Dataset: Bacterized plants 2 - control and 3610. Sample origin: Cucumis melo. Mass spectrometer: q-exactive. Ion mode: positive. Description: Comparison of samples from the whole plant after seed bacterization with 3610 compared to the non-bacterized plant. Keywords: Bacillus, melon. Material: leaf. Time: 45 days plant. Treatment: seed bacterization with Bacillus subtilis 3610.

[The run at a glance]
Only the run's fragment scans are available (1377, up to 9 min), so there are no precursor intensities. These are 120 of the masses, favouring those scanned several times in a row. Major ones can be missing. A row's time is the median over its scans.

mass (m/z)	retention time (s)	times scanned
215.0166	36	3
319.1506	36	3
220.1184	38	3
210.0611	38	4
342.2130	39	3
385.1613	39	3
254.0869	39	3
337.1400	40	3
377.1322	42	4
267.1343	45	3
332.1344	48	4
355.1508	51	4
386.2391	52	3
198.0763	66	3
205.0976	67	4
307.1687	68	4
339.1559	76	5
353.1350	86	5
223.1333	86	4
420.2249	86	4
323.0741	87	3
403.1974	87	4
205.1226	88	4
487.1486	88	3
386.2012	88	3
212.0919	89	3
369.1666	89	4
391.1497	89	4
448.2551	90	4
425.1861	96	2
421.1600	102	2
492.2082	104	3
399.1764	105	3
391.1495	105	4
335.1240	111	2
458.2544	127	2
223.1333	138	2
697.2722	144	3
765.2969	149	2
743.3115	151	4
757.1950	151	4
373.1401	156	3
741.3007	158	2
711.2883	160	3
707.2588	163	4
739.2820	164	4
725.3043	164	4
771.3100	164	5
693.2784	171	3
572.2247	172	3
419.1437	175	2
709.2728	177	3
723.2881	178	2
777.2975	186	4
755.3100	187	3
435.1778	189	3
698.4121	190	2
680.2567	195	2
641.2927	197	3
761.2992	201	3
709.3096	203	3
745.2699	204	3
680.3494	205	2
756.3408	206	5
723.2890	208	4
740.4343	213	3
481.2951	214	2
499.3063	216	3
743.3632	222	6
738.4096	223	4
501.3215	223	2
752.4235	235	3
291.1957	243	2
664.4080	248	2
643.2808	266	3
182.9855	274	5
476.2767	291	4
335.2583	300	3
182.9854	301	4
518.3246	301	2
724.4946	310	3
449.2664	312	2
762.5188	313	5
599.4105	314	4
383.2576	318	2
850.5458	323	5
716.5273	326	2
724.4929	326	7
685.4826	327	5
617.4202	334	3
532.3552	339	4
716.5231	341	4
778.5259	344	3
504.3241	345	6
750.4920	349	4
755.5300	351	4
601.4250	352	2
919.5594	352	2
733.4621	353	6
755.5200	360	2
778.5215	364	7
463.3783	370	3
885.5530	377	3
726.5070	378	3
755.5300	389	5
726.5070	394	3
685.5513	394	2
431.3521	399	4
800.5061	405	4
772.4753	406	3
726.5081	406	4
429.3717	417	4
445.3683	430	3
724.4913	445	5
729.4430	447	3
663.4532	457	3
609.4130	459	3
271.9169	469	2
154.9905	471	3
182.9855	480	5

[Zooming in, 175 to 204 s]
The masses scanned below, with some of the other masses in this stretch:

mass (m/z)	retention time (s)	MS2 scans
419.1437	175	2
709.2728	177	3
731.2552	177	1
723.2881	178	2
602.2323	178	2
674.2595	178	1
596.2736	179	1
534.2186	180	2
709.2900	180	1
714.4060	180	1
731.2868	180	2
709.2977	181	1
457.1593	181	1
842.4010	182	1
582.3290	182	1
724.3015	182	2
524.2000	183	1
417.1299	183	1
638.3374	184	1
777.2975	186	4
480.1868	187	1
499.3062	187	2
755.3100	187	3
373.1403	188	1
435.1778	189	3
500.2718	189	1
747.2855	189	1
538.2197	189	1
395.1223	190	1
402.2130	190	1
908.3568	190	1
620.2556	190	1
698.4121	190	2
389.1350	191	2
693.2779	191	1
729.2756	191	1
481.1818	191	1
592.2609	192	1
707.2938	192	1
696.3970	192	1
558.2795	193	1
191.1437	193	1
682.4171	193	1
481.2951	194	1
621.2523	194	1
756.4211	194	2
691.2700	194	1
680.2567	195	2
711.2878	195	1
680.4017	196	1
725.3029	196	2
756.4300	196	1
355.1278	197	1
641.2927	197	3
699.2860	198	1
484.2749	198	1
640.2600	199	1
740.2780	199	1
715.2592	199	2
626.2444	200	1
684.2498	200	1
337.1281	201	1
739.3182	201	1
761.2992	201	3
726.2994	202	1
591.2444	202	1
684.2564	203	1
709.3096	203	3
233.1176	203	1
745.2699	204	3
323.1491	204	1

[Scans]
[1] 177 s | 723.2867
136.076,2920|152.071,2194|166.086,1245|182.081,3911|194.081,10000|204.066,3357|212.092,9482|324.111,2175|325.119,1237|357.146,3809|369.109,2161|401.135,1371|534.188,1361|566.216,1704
Low-mass fragments fit 166.086 C9H12NO2+, 152.071 C8H10NO2+, 136.076 C8H10NO+. Commonly read as 136.076 (tyrosine immonium), though other structures fit. No formula scored well. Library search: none.

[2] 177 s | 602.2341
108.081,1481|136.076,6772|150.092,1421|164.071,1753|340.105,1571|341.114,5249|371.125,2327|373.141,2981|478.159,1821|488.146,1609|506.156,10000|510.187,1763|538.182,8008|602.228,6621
Low-mass fragments fit 150.092 C9H12NO+, 136.076 C8H10NO+, 108.081 C7H10N+. Commonly read as 136.076 (tyrosine immonium), though other structures fit. No formula scored well. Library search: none.

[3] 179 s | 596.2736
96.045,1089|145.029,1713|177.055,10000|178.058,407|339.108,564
Likely formula C29H38O12 ([M+NH4]+, ion C29H42NO12+). Confidence 0.98.
Peak formulas, by exact mass:
- m/z 145.029 C9H5O2+
- m/z 177.055 C10H9O3+
- m/z 339.108 C16H19O8+

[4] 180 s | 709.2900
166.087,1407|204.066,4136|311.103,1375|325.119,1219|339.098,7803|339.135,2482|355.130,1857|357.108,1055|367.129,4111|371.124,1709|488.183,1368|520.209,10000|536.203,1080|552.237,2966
Low-mass fragments fit 166.087 C9H12NO2+. No formula scored well. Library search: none.

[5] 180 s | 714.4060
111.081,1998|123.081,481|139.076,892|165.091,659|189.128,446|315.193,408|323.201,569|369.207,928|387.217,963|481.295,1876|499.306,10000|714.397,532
The ion is C36H60NO13+. Some main peaks are unassigned, so the spectrum may be mixed.

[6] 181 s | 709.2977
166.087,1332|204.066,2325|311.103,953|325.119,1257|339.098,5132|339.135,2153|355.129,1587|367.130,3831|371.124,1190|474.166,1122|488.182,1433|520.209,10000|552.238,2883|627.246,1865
Low-mass fragments fit 166.087 C9H12NO2+. No formula scored well. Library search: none.

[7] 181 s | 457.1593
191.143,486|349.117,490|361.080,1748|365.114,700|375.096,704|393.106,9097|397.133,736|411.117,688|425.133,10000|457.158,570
Best ion formula, uncertain: C21H26N2NaO8+. Another ion of the same compound would help confirm this. Confidence 0.68.
Peak formulas, by exact mass:
- m/z 191.143 C13H19O+
- m/z 349.117 C18H18N2NaO4+
- m/z 365.114 C20H17N2O5+
- m/z 411.117 C19H20N2NaO7+ (C2H6O lost)
- m/z 425.133 C20H22N2NaO7+ (CH4O lost)
- m/z 457.158 C21H26N2NaO8+ (precursor)

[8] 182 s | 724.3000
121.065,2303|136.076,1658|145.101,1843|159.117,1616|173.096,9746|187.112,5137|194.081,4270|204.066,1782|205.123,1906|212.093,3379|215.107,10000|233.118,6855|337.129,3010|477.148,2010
Best ion formula, uncertain: C31H50NO18+. Confidence 0.56.
Peak formulas, by exact mass:
- m/z 121.065 C8H9O+
- m/z 145.101 C11H13+
- m/z 159.117 C12H15+
- m/z 173.096 C12H13O+
- m/z 187.112 C13H15O+
- m/z 194.081 C10H12NO3+
- m/z 204.066 C11H10NO3+
- m/z 205.123 C13H17O2+
- m/z 212.093 C10H14NO4+
- m/z 215.107 C14H15O2+
- m/z 233.118 C14H17O3+
- m/z 337.129 C17H21O7+
- m/z 477.148 C19H27NO13+•

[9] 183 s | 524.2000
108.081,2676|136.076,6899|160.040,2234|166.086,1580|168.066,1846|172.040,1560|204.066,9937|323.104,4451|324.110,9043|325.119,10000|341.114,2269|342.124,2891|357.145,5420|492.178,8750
Low-mass fragments fit 168.066 C8H10NO3+, 136.076 C8H10NO+, 108.081 C7H10N+. Commonly read as 136.076 (tyrosine immonium), though other structures fit. No formula scored well. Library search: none.

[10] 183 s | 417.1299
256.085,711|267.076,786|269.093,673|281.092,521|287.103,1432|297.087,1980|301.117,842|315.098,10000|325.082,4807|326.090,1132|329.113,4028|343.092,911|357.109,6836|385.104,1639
Likely formula C20H20N2O8 ([M+H]+, ion C20H21N2O8+). Confidence 0.93.
Peak formulas, by exact mass:
- m/z 267.076 C15H11N2O3+
- m/z 269.093 C15H13N2O3+
- m/z 281.092 C16H13N2O3+
- m/z 287.103 C15H15N2O4+
- m/z 297.087 C16H13N2O4+
- m/z 315.098 C16H15N2O5+
- m/z 325.082 C17H13N2O5+ (C3H8O3 lost)
- m/z 326.090 C17H14N2O5+•
- m/z 329.113 C17H17N2O5+ (C3H4O3 lost)
- m/z 343.092 C17H15N2O6+ (C3H6O2 lost)
- m/z 357.109 C18H17N2O6+ (C2H4O2 lost)
- m/z 385.104 C19H17N2O7+ (CH4O lost)

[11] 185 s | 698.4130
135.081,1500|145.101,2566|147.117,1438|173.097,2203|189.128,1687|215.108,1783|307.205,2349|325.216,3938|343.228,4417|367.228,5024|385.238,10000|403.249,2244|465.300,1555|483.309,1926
Likely formula C36H56O12 ([M+NH4]+, ion C36H60NO12+). Confidence 0.98. Class: Steroids and steroid derivatives.
Possible structures for C36H56O12 [M+NH4]+ (probability):
- CC(C)(O)C=CC(O)C(C)(O)C1C(O)CC2(C)C3CC=C4C(CC(OC5OC(CO)C(O)C(O)C5O)C(=O)C4(C)C)C3(C)C(=O)CC12C (in silico) (0.11)
- CC1(C)C(=O)C(OC2OC(CO)C(O)C(O)C2O)CC2C1=CCC1C2(C)C(=O)CC2(C)C(C3(C)OC(C(C)(C)O)CC3O)C(O)CC12C (0.06)
- CC(=CC1CC(C)(O)C2C(CC3(C)C4C(O)C=C5C(CC(OC6OC(CO)C(O)C(O)C6O)C(O)C5(C)C)C4(C)C(=O)CC23C)O1)CO (0.04)
- something else (0.79)
Peak formulas, by exact mass:
- m/z 135.081 C9H11O+
- m/z 145.101 C11H13+
- m/z 147.117 C11H15+
- m/z 173.097 C12H13O+
- m/z 189.128 C13H17O+
- m/z 215.108 C14H15O2+
- m/z 307.205 C22H27O+
- m/z 325.216 C22H29O2+
- m/z 343.228 C22H31O3+
- m/z 367.228 C24H31O3+
- m/z 385.238 C24H33O4+
- m/z 403.249 C24H35O5+

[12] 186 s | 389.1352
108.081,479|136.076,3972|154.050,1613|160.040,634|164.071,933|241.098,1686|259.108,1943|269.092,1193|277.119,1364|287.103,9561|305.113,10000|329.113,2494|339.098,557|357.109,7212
Likely formula C19H20N2O7 ([M+H]+, ion C19H21N2O7+). Confidence 0.96.
Peak formulas, by exact mass:
- m/z 108.081 C7H10N+
- m/z 136.076 C8H10NO+
- m/z 154.050 C7H8NO3+
- m/z 160.040 C9H6NO2+
- m/z 164.071 C9H10NO2+
- m/z 241.098 C14H13N2O2+
- m/z 259.108 C14H15N2O3+
- m/z 269.092 C15H13N2O3+
- m/z 277.119 C14H17N2O4+
- m/z 287.103 C15H15N2O4+
- m/z 305.113 C15H17N2O5+ (C4H4O2 lost)
- m/z 329.113 C17H17N2O5+ (C2H4O2 lost)
- m/z 339.098 C18H15N2O5+
- m/z 357.109 C18H17N2O6+ (CH4O lost)

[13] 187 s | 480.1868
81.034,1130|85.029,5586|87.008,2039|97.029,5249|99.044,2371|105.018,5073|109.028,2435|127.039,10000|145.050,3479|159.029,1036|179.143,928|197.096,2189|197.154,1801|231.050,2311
Likely formula C23H26O10 ([M+NH4]+, ion C23H30NO10+). Confidence 0.95.
Possible structures for C23H26O10 [M+NH4]+ (probability):
- O=C(O)CC(=O)OCC1OC(OC(c2ccccc2)C(O)c2ccccc2)C(O)C(O)C1O (in silico) (0.16)
- something else (0.84)
Peak formulas, by exact mass:
- m/z 81.034 C5H5O+
- m/z 85.029 C4H5O2+
- m/z 87.008 C3H3O3+
- m/z 97.029 C5H5O2+
- m/z 99.044 C5H7O2+
- m/z 105.018 C3H5O4+
- m/z 109.028 C6H5O2+
- m/z 127.039 C6H7O3+
- m/z 145.050 C6H9O4+
- m/z 159.029 C6H7O5+
- m/z 179.143 C12H19O+
- m/z 197.096 C14H13O+
- m/z 197.154 C12H21O2+
- m/z 231.050 C9H11O7+

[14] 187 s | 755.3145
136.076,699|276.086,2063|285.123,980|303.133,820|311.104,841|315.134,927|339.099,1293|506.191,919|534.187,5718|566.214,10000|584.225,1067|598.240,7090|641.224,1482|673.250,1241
Low-mass fragments fit 136.076 C8H10NO+. Ranked ion formulas (unconfirmed): C37H47N4O13+ 0.08. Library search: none.

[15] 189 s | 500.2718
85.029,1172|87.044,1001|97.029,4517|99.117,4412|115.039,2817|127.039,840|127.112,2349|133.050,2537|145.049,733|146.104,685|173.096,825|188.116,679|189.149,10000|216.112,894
Likely formula C21H38O12 ([M+NH4]+, ion C21H42NO12+). Confidence 0.92. Class: Fatty Acyls.
Peak formulas, by exact mass:
- m/z 85.029 C4H5O2+
- m/z 87.044 C4H7O2+
- m/z 97.029 C5H5O2+
- m/z 99.117 C7H15+
- m/z 115.039 C5H7O3+
- m/z 127.039 C6H7O3+
- m/z 127.112 C8H15O+
- m/z 133.050 C5H9O4+
- m/z 145.049 C6H9O4+
- m/z 173.096 C12H13O+
- m/z 189.149 C10H21O3+

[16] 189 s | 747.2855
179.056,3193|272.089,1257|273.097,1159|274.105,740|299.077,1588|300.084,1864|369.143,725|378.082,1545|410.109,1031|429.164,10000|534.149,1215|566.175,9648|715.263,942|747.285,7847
Best ion formula, uncertain: C37H47O16+. Another ion of the same compound would help confirm this.

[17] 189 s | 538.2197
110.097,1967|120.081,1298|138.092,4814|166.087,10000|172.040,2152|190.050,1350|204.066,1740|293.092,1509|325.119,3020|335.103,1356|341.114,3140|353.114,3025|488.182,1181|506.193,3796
Likely formula C28H31N3O8 ([M+H]+, ion C28H32N3O8+). Confidence 0.82.
Peak formulas, by exact mass:
- m/z 110.097 C7H12N+
- m/z 120.081 C8H10N+
- m/z 138.092 C8H12NO+
- m/z 166.087 C9H12NO2+
- m/z 172.040 C10H6NO2+
- m/z 190.050 C10H8NO3+
- m/z 204.066 C11H10NO3+
- m/z 293.092 C17H13N2O3+
- m/z 325.119 C18H17N2O4+
- m/z 335.103 C19H15N2O4+
- m/z 341.114 C18H17N2O5+
- m/z 353.114 C19H17N2O5+
- m/z 488.182 C27H26N3O6+
- m/z 506.193 C27H28N3O7+ (CH4O lost)

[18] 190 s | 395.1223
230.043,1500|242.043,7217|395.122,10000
Likely formula C19H20N2O6 ([M+Na]+, ion C19H20N2NaO6+). Another ion of the same compound would help confirm this. Confidence 0.80.
Peak formulas, by exact mass:
- m/z 230.043 C10H9NNaO4+
- m/z 242.043 C11H9NNaO4+
- m/z 395.122 C19H20N2NaO6+ (precursor)

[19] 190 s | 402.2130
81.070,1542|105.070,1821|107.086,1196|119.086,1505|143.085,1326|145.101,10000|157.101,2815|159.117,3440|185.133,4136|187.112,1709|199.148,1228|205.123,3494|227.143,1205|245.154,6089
Likely formula C19H28O8 ([M+NH4]+, ion C19H32NO8+). Confidence 0.97.
Peak formulas, by exact mass:
- m/z 81.070 C6H9+
- m/z 105.070 C8H9+
- m/z 107.086 C8H11+
- m/z 119.086 C9H11+
- m/z 143.085 C11H11+
- m/z 145.101 C11H13+
- m/z 157.101 C12H13+
- m/z 159.117 C12H15+
- m/z 185.133 C14H17+
- m/z 187.112 C13H15O+
- m/z 199.148 C15H19+
- m/z 205.123 C13H17O2+
- m/z 227.143 C16H19O+
- m/z 245.154 C16H21O2+

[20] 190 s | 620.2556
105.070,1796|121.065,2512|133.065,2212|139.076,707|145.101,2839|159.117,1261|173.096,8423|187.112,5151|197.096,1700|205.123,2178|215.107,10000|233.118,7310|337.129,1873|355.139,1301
Likely formula C27H38O15 ([M+NH4]+, ion C27H42NO15+). Confidence 0.73.
Peak formulas, by exact mass:
- m/z 105.070 C8H9+
- m/z 121.065 C8H9O+
- m/z 133.065 C9H9O+
- m/z 139.076 C8H11O2+
- m/z 145.101 C11H13+
- m/z 159.117 C12H15+
- m/z 173.096 C12H13O+
- m/z 187.112 C13H15O+
- m/z 197.096 C14H13O+
- m/z 205.123 C13H17O2+
- m/z 215.107 C14H15O2+
- m/z 233.118 C14H17O3+
- m/z 337.129 C17H21O7+
- m/z 355.139 C17H23O8+

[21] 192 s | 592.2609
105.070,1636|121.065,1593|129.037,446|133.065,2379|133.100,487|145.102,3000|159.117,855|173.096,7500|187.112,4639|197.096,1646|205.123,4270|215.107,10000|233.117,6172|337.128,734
The ion is C26H42NO14+. Confidence 0.95.
Peak formulas, by exact mass:
- m/z 105.070 C8H9+
- m/z 121.065 C8H9O+
- m/z 133.065 C9H9O+
- m/z 145.102 C11H13+
- m/z 159.117 C12H15+
- m/z 173.096 C12H13O+
- m/z 187.112 C13H15O+
- m/z 197.096 C14H13O+
- m/z 205.123 C13H17O2+
- m/z 215.107 C14H15O2+
- m/z 233.117 C14H17O3+
- m/z 337.128 C17H21O7+

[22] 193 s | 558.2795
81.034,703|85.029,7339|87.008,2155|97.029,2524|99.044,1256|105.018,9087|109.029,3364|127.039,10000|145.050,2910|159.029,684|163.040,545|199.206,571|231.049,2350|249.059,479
Low-mass fragments fit 159.029 C6H7O5+, 145.050 C6H9O4+, 127.039 C6H7O3+, 109.029 C6H5O2+, 105.018 C3H5O4+, 99.044 C5H7O2+, 97.029 C5H5O2+, 87.008 C3H3O3+, 85.029 C4H5O2+, 81.034 C5H5O+. No formula scored well. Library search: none.

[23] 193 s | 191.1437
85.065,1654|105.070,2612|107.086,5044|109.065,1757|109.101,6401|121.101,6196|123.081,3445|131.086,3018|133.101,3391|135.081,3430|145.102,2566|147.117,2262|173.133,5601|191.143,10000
The ion is C13H19O+. Confidence 1.00.
Possible structures for C13H18O [M+H]+ (probability):
- 4-(2,6,6-trimethylcyclohex-2-en-1-ylidene)but-3-en-2-one, CC(=O)C=C=C1C(C)=CCCC1(C)C (0.23)
- 4-(6,6-dimethyl-2-bicyclo[3.1.1]hept-2-enyl)but-3-en-2-one, CC(=O)C=CC1=CCC2CC1C2(C)C (0.08)
- something else (0.69)
Peak formulas, by exact mass:
- m/z 85.065 C5H9O+
- m/z 105.070 C8H9+ (C5H10O lost)
- m/z 107.086 C8H11+ (C5H8O lost)
- m/z 109.065 C7H9O+ (C6H10 lost)
- m/z 109.101 C8H13+ (C5H6O lost)
- m/z 121.101 C9H13+ (C4H6O lost)
- m/z 123.081 C8H11O+ (C5H8 lost)
- m/z 131.086 C10H11+ (C3H8O lost)
- m/z 133.101 C10H13+ (C3H6O lost)
- m/z 135.081 C9H11O+ (C4H8 lost)
- m/z 145.102 C11H13+ (C2H6O lost)
- m/z 147.117 C11H15+ (C2H4O lost)
- m/z 173.133 C13H17+ (H2O lost)
- m/z 191.143 C13H19O+ (precursor)

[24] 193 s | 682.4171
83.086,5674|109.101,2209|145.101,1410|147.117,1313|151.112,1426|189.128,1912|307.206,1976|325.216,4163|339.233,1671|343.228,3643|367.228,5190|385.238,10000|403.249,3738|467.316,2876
Likely formula C36H56O11 ([M+NH4]+, ion C36H60NO11+). Confidence 0.99. Class: Steroids and steroid derivatives.
Peak formulas, by exact mass:
- m/z 83.086 C6H11+
- m/z 109.101 C8H13+
- m/z 145.101 C11H13+
- m/z 147.117 C11H15+
- m/z 151.112 C10H15O+
- m/z 189.128 C13H17O+
- m/z 307.206 C22H27O+
- m/z 325.216 C22H29O2+
- m/z 339.233 C23H31O2+
- m/z 343.228 C22H31O3+
- m/z 367.228 C24H31O3+
- m/z 385.238 C24H33O4+
- m/z 403.249 C24H35O5+

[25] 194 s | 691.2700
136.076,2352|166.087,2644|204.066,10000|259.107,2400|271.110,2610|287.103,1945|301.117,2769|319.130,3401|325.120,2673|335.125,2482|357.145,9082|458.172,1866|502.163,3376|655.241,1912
Low-mass fragments fit 166.087 C9H12NO2+, 136.076 C8H10NO+. Commonly read as 136.076 (tyrosine immonium), though other structures fit. No formula scored well. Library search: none.

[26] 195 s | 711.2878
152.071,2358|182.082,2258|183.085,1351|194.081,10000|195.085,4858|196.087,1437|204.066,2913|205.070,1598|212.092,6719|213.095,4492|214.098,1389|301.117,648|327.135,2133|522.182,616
Low-mass fragments fit 152.071 C8H10NO2+. No formula scored well. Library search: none.

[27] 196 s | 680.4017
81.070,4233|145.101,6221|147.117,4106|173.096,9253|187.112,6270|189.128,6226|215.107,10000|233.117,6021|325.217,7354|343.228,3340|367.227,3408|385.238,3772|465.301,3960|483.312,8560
Likely formula C36H54O11 ([M+NH4]+, ion C36H58NO11+). Confidence 0.97. Class: Steroids and steroid derivatives.
Peak formulas, by exact mass:
- m/z 81.070 C6H9+
- m/z 145.101 C11H13+
- m/z 147.117 C11H15+
- m/z 173.096 C12H13O+
- m/z 187.112 C13H15O+
- m/z 189.128 C13H17O+
- m/z 215.107 C14H15O2+
- m/z 233.117 C14H17O3+
- m/z 325.217 C22H29O2+
- m/z 343.228 C22H31O3+
- m/z 367.227 C24H31O3+
- m/z 385.238 C24H33O4+
- m/z 483.312 C30H43O5+

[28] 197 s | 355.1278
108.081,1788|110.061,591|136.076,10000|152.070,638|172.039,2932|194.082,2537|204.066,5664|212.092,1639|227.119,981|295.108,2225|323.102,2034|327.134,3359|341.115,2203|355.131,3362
Losses from the precursor: CH4O to 323.102. Low-mass fragments fit 152.070 C8H10NO2+, 136.076 C8H10NO+, 108.081 C7H10N+. Commonly read as 136.076 (tyrosine immonium), though other structures fit. No formula scored well. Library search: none.

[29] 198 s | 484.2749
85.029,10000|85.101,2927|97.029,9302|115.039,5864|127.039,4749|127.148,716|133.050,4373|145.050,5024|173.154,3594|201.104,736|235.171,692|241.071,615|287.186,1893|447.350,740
The ion is C21H42NO11+. Confidence 0.99. Class: Fatty Acyls.
Peak formulas, by exact mass:
- m/z 85.029 C4H5O2+
- m/z 85.101 C6H13+
- m/z 97.029 C5H5O2+
- m/z 115.039 C5H7O3+
- m/z 127.039 C6H7O3+
- m/z 127.148 C9H19+
- m/z 133.050 C5H9O4+
- m/z 145.050 C6H9O4+
- m/z 173.154 C10H21O2+
- m/z 241.071 C11H13O6+
- m/z 287.186 C15H27O5+

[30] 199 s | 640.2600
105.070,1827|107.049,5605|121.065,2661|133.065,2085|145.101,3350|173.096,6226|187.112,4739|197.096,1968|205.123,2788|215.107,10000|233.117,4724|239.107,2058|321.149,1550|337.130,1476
Likely formula C30H38O14 ([M+NH4]+, ion C30H42NO14+). Confidence 0.81.
Peak formulas, by exact mass:
- m/z 105.070 C8H9+
- m/z 107.049 C7H7O+
- m/z 121.065 C8H9O+
- m/z 133.065 C9H9O+
- m/z 145.101 C11H13+
- m/z 173.096 C12H13O+
- m/z 187.112 C13H15O+
- m/z 197.096 C14H13O+
- m/z 205.123 C13H17O2+
- m/z 215.107 C14H15O2+
- m/z 233.117 C14H17O3+
- m/z 239.107 C16H15O2+
- m/z 321.149 C21H21O3+
- m/z 337.130 C20H19NO4+•

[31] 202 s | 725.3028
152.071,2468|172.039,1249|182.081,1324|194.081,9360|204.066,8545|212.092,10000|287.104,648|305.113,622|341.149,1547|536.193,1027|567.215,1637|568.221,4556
Best ion formula, uncertain: C36H45N4O12+. Another ion of the same compound would help confirm this. Confidence 0.64.
Peak formulas, by exact mass:
- m/z 152.071 C8H10NO2+
- m/z 172.039 C10H6NO2+
- m/z 182.081 C9H12NO3+
- m/z 194.081 C10H12NO3+
- m/z 204.066 C11H10NO3+
- m/z 212.092 C10H14NO4+
- m/z 287.104 C15H15N2O4+
- m/z 305.113 C15H17N2O5+
- m/z 341.149 C19H21N2O4+
- m/z 536.193 C29H30NO9+
- m/z 567.215 C33H31N2O7+
- m/z 568.221 C33H32N2O7+•

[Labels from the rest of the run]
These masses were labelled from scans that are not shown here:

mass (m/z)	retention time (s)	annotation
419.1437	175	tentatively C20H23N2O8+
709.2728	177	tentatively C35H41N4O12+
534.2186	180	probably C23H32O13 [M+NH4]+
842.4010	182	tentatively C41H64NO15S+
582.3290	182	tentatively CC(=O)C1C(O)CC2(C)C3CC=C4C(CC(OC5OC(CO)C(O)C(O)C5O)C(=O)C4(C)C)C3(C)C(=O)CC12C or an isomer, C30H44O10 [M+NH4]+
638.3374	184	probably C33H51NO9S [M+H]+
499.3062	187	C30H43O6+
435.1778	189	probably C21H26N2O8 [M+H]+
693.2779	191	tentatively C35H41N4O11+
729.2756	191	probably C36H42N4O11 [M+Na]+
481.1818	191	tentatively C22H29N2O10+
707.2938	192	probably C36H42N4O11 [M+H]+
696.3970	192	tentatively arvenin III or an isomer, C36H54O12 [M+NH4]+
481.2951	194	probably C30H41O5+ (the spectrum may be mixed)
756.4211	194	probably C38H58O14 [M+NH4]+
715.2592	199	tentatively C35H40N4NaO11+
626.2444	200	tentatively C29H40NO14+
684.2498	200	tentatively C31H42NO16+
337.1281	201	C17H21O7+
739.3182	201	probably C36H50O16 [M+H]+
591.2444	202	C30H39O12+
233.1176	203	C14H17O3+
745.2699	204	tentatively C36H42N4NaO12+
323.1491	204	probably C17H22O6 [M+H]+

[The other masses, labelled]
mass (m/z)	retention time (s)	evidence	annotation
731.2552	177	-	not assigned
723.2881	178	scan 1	not assigned
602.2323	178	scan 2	not assigned
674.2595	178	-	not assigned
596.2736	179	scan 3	probably C29H38O12 [M+NH4]+
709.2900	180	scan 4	not assigned
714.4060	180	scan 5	probably C36H60NO13+ (the spectrum may be mixed)
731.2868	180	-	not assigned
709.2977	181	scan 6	not assigned
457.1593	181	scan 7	tentatively C21H26N2NaO8+
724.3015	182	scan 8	tentatively C31H50NO18+
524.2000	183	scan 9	not assigned
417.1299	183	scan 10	probably C20H20N2O8 [M+H]+
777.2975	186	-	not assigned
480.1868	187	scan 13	probably C23H26O10 [M+NH4]+
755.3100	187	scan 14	not assigned
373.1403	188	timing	probably [M+H]+ of the molecule that gives 395.1223 (C19H20N2O6)
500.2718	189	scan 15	probably C21H38O12 [M+NH4]+
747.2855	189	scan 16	tentatively C37H47O16+
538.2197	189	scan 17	probably C28H31N3O8 [M+H]+
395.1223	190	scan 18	probably C19H20N2O6 [M+Na]+
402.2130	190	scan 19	probably C19H28O8 [M+NH4]+
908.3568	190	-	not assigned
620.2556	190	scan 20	probably C27H38O15 [M+NH4]+
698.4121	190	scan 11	probably C36H56O12 [M+NH4]+
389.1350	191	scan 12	probably C19H20N2O7 [M+H]+
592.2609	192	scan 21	C26H42NO14+
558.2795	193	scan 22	not assigned
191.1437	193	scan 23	C13H19O+
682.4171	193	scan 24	probably C36H56O11 [M+NH4]+
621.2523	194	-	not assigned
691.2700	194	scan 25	not assigned
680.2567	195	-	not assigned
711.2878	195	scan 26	not assigned
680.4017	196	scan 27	probably C36H54O11 [M+NH4]+
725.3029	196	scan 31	tentatively C36H45N4O12+
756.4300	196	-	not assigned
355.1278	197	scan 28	not assigned
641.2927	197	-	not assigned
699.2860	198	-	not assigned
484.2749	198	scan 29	C21H42NO11+
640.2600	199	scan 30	probably C30H38O14 [M+NH4]+
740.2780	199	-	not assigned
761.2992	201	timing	probably [M+Na]+ of the molecule that gives 739.3182 (C36H50O16)
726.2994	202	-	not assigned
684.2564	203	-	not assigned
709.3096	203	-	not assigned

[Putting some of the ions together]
- At 190 s, 2 masses probably come from one molecule, C19H20N2O6: 395.1223 [M+Na]+ and 373.1403 [M+H]+.
- At 201 s, 2 masses probably come from one molecule, C36H50O16: 739.3182 [M+H]+ and 761.2992 [M+Na]+.